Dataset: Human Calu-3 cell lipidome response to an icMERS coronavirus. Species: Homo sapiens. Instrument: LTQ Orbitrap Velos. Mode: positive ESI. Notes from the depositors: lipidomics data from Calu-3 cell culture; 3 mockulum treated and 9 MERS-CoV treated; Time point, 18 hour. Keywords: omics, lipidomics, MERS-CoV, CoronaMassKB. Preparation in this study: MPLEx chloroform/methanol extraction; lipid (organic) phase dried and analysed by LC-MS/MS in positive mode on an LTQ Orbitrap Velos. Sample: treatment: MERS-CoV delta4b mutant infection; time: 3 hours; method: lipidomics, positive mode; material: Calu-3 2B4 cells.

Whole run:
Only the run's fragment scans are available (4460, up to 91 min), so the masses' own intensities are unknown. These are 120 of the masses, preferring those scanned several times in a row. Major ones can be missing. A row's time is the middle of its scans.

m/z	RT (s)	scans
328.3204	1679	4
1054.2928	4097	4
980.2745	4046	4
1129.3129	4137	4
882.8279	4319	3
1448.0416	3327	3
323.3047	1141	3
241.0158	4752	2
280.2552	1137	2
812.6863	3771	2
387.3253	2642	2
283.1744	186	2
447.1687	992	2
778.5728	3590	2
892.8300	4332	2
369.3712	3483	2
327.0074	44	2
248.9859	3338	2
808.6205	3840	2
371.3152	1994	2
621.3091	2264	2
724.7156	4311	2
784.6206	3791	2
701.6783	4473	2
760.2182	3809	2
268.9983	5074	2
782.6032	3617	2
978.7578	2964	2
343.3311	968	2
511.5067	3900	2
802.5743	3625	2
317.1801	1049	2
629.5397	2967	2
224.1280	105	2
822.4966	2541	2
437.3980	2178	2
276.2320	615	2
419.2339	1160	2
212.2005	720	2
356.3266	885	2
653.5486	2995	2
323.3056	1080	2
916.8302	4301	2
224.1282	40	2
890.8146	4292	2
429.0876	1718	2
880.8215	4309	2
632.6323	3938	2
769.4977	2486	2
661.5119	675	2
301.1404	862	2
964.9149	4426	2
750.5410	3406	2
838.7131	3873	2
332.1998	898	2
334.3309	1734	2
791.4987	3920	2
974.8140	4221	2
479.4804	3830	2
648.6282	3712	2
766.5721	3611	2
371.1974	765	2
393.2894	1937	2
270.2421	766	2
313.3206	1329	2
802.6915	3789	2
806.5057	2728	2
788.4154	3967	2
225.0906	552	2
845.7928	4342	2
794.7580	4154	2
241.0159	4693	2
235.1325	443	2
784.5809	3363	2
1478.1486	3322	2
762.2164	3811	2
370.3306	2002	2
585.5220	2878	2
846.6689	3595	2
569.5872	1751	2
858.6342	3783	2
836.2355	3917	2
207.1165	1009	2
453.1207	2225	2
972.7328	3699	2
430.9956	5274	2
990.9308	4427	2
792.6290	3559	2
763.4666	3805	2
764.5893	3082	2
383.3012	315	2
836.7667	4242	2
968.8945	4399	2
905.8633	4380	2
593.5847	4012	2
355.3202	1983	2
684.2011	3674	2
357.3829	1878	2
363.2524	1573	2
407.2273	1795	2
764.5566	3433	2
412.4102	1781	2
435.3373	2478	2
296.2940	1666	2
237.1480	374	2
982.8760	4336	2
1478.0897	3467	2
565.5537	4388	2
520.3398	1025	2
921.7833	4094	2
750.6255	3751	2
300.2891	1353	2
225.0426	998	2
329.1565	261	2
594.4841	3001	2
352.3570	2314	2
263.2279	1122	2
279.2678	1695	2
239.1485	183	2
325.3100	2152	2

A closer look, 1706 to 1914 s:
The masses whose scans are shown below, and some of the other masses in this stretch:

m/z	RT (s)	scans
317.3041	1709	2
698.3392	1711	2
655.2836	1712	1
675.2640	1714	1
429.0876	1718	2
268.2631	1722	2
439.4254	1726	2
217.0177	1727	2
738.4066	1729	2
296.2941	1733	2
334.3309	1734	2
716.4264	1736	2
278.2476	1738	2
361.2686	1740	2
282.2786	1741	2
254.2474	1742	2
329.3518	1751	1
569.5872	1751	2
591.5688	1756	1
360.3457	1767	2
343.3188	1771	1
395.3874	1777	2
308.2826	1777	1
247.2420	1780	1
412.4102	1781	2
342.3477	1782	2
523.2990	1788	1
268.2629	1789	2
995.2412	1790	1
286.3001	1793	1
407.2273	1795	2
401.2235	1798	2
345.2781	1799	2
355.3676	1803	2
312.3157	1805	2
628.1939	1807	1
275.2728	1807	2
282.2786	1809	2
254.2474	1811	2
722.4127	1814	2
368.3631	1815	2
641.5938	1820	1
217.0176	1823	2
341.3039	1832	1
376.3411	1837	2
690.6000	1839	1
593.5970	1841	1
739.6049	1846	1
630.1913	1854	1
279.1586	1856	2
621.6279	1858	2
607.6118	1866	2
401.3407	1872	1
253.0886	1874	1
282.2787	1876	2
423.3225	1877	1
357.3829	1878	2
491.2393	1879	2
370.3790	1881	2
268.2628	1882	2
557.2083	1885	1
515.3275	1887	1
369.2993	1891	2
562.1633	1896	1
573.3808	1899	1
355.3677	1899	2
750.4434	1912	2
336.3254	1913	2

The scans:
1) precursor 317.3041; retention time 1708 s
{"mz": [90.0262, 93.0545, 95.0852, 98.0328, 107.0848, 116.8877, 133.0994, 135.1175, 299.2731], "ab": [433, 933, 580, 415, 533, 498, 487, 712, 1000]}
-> Ion C19H41O3+, likely [M+H]+ of C19H40O3; structure open.

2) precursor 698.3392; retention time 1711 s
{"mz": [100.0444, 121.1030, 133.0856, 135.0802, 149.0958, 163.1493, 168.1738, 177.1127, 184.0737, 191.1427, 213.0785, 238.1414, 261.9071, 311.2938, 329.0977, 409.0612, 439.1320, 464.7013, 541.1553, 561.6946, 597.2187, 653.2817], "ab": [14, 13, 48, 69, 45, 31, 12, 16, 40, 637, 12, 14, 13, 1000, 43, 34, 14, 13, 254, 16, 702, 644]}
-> Neutral losses: C2H7N to 653.2817. Fragments with one fitting formula: 135.0802 C9H11O+.

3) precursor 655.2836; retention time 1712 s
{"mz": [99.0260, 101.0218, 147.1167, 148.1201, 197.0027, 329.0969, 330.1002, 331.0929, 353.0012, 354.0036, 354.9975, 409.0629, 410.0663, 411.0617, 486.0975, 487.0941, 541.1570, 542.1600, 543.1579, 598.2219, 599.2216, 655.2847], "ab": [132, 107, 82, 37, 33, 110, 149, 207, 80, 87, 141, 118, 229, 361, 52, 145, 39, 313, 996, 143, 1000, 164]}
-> Neutral losses: C4H8 to 599.2216. Fragments with one fitting formula: 147.1167 C11H15+.

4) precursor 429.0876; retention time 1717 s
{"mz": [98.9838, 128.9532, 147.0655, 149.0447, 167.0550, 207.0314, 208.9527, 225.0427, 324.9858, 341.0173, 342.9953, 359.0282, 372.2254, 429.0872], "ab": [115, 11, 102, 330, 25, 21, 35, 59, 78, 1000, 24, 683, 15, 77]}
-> Reads as siloxane background ion. Confidence 0.95.

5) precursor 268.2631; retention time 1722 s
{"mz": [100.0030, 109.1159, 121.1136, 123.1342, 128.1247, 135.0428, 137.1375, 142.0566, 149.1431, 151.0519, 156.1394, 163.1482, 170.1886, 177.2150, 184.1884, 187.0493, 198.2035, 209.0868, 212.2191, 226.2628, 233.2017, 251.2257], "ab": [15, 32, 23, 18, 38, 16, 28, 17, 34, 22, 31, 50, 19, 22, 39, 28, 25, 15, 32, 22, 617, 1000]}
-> The ion is C17H34NO+. This scan alone may not settle the call.

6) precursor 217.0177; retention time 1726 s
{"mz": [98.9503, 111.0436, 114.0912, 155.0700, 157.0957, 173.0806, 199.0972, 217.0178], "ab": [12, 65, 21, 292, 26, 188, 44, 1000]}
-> Not annotated.

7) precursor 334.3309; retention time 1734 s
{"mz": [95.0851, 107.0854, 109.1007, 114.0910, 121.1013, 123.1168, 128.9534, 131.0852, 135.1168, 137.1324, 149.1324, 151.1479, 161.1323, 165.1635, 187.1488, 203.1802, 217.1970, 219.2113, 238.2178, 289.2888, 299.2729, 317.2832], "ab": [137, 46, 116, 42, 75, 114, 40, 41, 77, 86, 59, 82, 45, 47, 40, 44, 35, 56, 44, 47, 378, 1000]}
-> Fragments with one fitting formula: 123.1168 C9H15+, 121.1013 C9H13+, 109.1007 C8H13+, 95.0851 C7H11+.

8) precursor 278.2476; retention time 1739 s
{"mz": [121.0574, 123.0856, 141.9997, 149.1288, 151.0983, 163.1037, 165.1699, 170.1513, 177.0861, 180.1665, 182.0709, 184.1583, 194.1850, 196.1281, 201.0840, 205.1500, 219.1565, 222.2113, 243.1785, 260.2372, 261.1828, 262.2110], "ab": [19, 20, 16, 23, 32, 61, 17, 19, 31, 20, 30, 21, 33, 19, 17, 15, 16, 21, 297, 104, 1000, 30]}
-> The ion is C18H32NO+. This scan alone may not settle the call. Some main peaks are unassigned, so the spectrum may be mixed.

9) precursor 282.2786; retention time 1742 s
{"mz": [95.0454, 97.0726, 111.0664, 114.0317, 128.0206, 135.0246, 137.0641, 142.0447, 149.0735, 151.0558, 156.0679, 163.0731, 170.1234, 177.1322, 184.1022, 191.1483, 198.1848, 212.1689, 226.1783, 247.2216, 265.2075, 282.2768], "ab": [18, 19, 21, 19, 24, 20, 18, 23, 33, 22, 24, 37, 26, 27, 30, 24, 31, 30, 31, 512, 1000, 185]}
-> Ion formula probably C18H36NO+. Some main peaks are unassigned, so the spectrum may be mixed.

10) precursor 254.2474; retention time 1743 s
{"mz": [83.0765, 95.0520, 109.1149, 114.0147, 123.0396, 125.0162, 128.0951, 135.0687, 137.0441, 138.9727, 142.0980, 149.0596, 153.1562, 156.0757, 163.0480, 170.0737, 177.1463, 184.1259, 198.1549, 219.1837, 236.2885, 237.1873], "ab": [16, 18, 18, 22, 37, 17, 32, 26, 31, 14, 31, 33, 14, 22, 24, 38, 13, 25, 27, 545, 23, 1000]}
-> The ion is C16H32NO+. This scan alone may not settle the call. Some main peaks are unassigned, so the spectrum may be mixed.

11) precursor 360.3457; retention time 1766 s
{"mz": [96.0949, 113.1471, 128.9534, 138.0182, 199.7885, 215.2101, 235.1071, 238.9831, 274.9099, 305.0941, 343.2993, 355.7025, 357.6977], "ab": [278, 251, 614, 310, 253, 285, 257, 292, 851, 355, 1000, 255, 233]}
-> Ion formula probably C21H46NO3+. This scan alone may not settle the call.

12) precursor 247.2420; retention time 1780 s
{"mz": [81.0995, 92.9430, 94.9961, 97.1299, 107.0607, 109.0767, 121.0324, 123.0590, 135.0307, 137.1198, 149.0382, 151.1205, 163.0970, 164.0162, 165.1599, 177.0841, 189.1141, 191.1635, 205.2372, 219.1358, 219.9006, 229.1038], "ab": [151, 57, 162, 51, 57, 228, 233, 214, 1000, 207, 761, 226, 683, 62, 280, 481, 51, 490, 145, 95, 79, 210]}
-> Ion formula probably C18H31+. This scan alone may not settle the call. Some main peaks are unassigned, so the spectrum may be mixed.

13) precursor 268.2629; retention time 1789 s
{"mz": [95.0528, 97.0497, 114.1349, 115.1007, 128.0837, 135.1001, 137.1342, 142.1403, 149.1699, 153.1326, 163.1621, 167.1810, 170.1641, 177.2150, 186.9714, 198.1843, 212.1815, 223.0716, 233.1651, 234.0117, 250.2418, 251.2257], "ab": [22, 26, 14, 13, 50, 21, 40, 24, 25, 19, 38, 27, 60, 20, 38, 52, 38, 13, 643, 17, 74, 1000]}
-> The ion is C17H34NO+. This scan alone may not settle the call.

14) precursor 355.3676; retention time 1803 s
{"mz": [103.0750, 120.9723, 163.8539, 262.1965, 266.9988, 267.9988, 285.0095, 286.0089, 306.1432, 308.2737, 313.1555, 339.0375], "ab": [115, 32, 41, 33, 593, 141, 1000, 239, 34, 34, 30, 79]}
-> Reads as siloxane background ion. Confidence 0.95.

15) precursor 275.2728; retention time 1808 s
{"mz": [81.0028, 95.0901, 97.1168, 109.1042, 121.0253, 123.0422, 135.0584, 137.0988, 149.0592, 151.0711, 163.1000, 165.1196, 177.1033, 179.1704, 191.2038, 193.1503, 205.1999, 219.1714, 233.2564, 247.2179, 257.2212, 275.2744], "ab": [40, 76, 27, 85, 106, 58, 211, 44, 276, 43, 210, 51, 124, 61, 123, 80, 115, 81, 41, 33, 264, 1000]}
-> The ion is C20H35+. This scan alone may not settle the call. Some main peaks are unassigned, so the spectrum may be mixed.

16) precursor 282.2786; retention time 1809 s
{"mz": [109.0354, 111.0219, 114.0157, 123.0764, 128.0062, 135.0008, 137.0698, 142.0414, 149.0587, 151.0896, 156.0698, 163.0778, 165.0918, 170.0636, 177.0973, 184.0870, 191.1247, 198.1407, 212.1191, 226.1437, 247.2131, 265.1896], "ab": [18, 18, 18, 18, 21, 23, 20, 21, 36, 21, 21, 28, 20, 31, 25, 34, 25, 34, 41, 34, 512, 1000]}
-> Ion formula probably C18H36NO+. Some main peaks are unassigned, so the spectrum may be mixed.

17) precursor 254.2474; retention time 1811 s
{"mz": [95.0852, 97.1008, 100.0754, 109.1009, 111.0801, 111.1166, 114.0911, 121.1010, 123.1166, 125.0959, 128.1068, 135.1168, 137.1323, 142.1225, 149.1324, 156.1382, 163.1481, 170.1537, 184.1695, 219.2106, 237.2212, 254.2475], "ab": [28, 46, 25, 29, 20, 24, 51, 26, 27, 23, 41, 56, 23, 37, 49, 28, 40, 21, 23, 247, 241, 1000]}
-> A weak lead: FA 16:1 amide, C16H31NO, [M+H]+. Confidence 0.55.
Peaks: m/z 254.2475 precursor; m/z 237.2212 C16H29O+ (NH3 lost); m/z 219.2106 C16H27+ (H2O + NH3 lost); m/z 184.1695 C11H22NO+ (C5H10 lost); m/z 170.1537 C10H20NO+ (C6H12 lost); m/z 156.1382 C9H18NO+ (C7H14 lost); m/z 142.1225 C8H16NO+; m/z 137.1323 C10H17+; m/z 135.1168 C10H15+; m/z 128.1068 C7H14NO+; m/z 125.0959 C8H13O+; m/z 123.1166 C9H15+; m/z 121.1010 C9H13+; m/z 114.0911 C6H12NO+; m/z 111.1166 C8H15+; m/z 111.0801 C7H11O+; m/z 109.1009 C8H13+; m/z 100.0754 C5H10NO+; m/z 97.1008 C7H13+; m/z 95.0852 C7H11+

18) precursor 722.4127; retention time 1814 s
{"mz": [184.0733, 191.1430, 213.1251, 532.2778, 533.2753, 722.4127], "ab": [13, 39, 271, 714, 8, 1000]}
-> [M+Na]+ of C42H57N3O6; best candidate, uncertain: Antioxidant TH-1790, Cc1cc(C(C)(C)C)c(O)c(C)c1Cn1c(=O)n(Cc2c(C)cc(C(C)(C)C)c(O)c2C)c(=O)n(Cc2c(C)cc(C(C)(C)C)c(O)c2C)c1=O. Confidence 0.57. Class: Benzene and substituted derivatives.
Possible structures for C42H57N3O6 [M+Na]+ (probability): Antioxidant TH-1790, Cc1cc(C(C)(C)C)c(O)c(C)c1Cn1c(=O)n(Cc2c(C)cc(C(C)(C)C)c(O)c2C)c(=O)n(Cc2c(C)cc(C(C)(C)C)c(O)c2C)c1=O: 0.57; CCc1cc(Cn2c(=O)n(Cc3cc(CC)c(O)c(C(C)(C)C)c3)c(=O)n(Cc3cc(CC)c(O)c(C(C)(C)C)c3)c2=O)cc(C(C)(C)C)c1O: 0.04; CC(C)c1cc(Cn2c(=O)n(Cc3cc(C(C)C)c(O)c(C(C)C)c3)c(=O)n(Cc3cc(C(C)C)c(O)c(C(C)C)c3)c2=O)cc(C(C)C)c1O: 0.04; something else: 0.35
Peaks: m/z 722.4127 precursor; m/z 213.1251 C13H18NaO+; m/z 191.1430 C13H19O+

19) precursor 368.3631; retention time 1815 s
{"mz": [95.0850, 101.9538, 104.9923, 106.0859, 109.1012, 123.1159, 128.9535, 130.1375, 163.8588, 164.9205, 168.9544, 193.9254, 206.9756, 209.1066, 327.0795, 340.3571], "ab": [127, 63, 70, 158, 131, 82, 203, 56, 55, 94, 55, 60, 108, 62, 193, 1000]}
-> Fragments with one fitting formula: 109.1012 C8H13+, 106.0859 C4H12NO2+, 95.0850 C7H11+.

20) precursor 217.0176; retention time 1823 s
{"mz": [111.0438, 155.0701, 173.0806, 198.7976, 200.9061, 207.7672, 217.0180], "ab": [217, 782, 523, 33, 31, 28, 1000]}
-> Fragments with one fitting formula: 111.0438 C6H7O2+.

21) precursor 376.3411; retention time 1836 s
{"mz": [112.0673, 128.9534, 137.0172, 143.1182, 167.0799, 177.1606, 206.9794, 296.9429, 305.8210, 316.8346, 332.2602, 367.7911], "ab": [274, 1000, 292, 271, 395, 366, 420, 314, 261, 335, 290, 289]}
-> Ion formula probably C21H46NO4+. This scan alone may not settle the call.

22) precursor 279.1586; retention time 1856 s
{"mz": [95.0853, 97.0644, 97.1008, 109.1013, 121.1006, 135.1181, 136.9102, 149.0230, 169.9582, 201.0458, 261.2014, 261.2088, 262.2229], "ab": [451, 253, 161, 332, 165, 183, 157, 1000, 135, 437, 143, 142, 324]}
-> Ion C16H23O4+, likely [M+H]+ of C16H22O4; structure open. Confidence 0.80. Class: Benzene and substituted derivatives.
Possible structures for C16H22O4 [M+H]+ (probability): Dibutyl phthalate, CCCCOC(=O)c1ccccc1C(=O)OCCCC: 0.13; Octyl hydrogen phthalate, CCCCCCCCOC(=O)c1ccccc1C(=O)O: 0.03; something else: 0.84
Peaks: m/z 149.0230 C8H5O3+; m/z 121.1006 C9H13+; m/z 109.1013 C8H13+; m/z 97.1008 C7H13+; m/z 97.0644 C6H9O+; m/z 95.0853 C7H11+

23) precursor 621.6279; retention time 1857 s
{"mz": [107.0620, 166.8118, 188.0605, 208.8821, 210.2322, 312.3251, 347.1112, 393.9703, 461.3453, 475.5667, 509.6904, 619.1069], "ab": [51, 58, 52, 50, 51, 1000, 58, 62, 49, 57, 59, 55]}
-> Tentative formulas, best first: C40H81N2O2+, score 0.13.

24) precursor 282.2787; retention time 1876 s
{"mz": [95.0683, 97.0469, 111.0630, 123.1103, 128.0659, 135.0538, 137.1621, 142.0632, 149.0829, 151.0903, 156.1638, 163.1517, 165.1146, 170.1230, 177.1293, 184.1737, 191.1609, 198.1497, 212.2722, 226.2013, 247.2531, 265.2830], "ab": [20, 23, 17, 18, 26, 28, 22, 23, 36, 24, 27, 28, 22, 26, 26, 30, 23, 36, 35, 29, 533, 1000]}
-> Ion formula probably C18H36NO+. Some main peaks are unassigned, so the spectrum may be mixed.

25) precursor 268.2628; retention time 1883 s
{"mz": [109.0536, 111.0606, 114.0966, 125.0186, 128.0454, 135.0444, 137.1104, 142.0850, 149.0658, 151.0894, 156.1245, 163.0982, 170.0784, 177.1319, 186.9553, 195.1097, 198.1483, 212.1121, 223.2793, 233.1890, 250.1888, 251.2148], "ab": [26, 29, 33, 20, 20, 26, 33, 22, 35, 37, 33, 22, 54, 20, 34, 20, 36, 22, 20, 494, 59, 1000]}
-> Ion formula probably C17H34NO+. Some main peaks are unassigned, so the spectrum may be mixed.

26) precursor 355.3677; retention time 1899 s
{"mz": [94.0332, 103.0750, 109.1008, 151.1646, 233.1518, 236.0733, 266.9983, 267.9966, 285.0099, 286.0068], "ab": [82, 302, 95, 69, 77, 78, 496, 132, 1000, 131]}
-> Reads as siloxane background ion. Confidence 0.95.

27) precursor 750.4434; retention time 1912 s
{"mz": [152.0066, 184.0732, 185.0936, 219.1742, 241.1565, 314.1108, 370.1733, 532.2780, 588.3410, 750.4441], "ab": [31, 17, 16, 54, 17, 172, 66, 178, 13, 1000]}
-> Ion C44H61N3NaO6+, likely [M+Na]+ of C44H61N3O6; structure open. Confidence 0.86.
Possible structures for C44H61N3O6 [M+Na]+ (probability): CC(C)(C)c1cc(Cn2c(=O)n(Cc3cc(C(C)(C)C)c(O)c(C(C)(C)C)c3)c(=O)n(Cc3cc(C(C)(C)C)c(O)c(C(C)(C)C)c3)c2=O)ccc1O: 0.24; CCCCc1cc(O)ccc1Cn1c(=O)n(Cc2cc(CCCC)c(O)c(CCCC)c2)c(=O)n(Cc2cc(CCCC)c(O)c(CCCC)c2)c1=O: 0.03; something else: 0.73
Peaks: m/z 750.4441 precursor; m/z 370.1733 C18H25N3NaO4+; m/z 314.1108 C14H17N3NaO4+; m/z 241.1565 C15H22NaO+; m/z 219.1742 C15H23O+; m/z 185.0936 C11H14NaO+; m/z 152.0066 C3H3N3NaO3+

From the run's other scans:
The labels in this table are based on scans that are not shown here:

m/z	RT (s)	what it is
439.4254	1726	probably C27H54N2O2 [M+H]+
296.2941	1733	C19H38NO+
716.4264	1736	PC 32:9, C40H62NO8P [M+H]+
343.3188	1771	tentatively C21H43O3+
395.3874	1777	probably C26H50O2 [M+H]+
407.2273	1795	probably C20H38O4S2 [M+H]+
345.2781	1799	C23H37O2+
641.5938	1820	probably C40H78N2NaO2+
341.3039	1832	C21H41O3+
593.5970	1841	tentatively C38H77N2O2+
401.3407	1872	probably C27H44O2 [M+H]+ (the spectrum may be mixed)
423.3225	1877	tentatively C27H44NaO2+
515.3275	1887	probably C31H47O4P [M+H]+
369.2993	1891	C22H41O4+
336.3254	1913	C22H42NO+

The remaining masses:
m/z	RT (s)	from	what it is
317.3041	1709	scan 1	probably C19H40O3 [M+H]+
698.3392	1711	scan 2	unknown
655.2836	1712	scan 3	unknown
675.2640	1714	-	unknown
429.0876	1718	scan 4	probably a siloxane background ion
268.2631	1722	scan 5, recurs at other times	probably C17H34NO+ (perhaps background, or a peak's tail)
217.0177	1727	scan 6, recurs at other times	unknown (perhaps background, or a peak's tail)
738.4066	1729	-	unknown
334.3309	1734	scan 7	unknown
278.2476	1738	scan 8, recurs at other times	probably C18H32NO+ (the spectrum may be mixed) (perhaps background, or a peak's tail)
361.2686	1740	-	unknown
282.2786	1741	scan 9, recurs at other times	tentatively C18H36NO+ (the spectrum may be mixed) (perhaps background, or a peak's tail)
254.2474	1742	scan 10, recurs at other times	probably C16H32NO+ (the spectrum may be mixed) (perhaps background, or a peak's tail)
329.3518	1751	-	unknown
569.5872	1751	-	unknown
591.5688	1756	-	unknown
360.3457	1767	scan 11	tentatively C21H46NO3+
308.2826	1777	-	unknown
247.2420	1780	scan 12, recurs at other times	tentatively C18H31+ (the spectrum may be mixed) (perhaps background, or a peak's tail)
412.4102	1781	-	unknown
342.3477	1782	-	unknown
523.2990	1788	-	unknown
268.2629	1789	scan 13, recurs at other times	probably C17H34NO+ (perhaps background, or a peak's tail)
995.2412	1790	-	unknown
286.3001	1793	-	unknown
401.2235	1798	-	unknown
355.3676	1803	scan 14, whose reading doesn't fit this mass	unknown
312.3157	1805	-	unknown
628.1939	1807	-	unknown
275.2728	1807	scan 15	probably C20H35+ (the spectrum may be mixed)
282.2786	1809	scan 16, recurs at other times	tentatively C18H36NO+ (the spectrum may be mixed) (perhaps background, or a peak's tail)
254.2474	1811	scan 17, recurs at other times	tentatively FA 16:1 amide, C16H31NO [M+H]+ (perhaps background, or a peak's tail)
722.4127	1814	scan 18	tentatively Antioxidant TH-1790, C42H57N3O6 [M+Na]+, usually a lab contaminant
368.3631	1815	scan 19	unknown
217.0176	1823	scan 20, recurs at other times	unknown (perhaps background, or a peak's tail)
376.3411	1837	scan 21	tentatively C21H46NO4+
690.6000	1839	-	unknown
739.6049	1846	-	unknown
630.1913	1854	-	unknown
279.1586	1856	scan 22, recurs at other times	probably C16H22O4 [M+H]+ (perhaps background, or a peak's tail)
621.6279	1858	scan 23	unknown
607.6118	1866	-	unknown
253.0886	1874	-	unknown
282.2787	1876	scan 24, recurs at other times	tentatively C18H36NO+ (the spectrum may be mixed) (perhaps background, or a peak's tail)
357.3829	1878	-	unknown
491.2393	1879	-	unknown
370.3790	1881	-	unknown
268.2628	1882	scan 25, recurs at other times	tentatively C17H34NO+ (the spectrum may be mixed) (perhaps background, or a peak's tail)
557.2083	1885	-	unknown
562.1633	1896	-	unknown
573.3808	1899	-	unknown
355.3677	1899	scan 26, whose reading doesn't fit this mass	unknown
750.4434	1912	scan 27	probably C44H61N3O6 [M+Na]+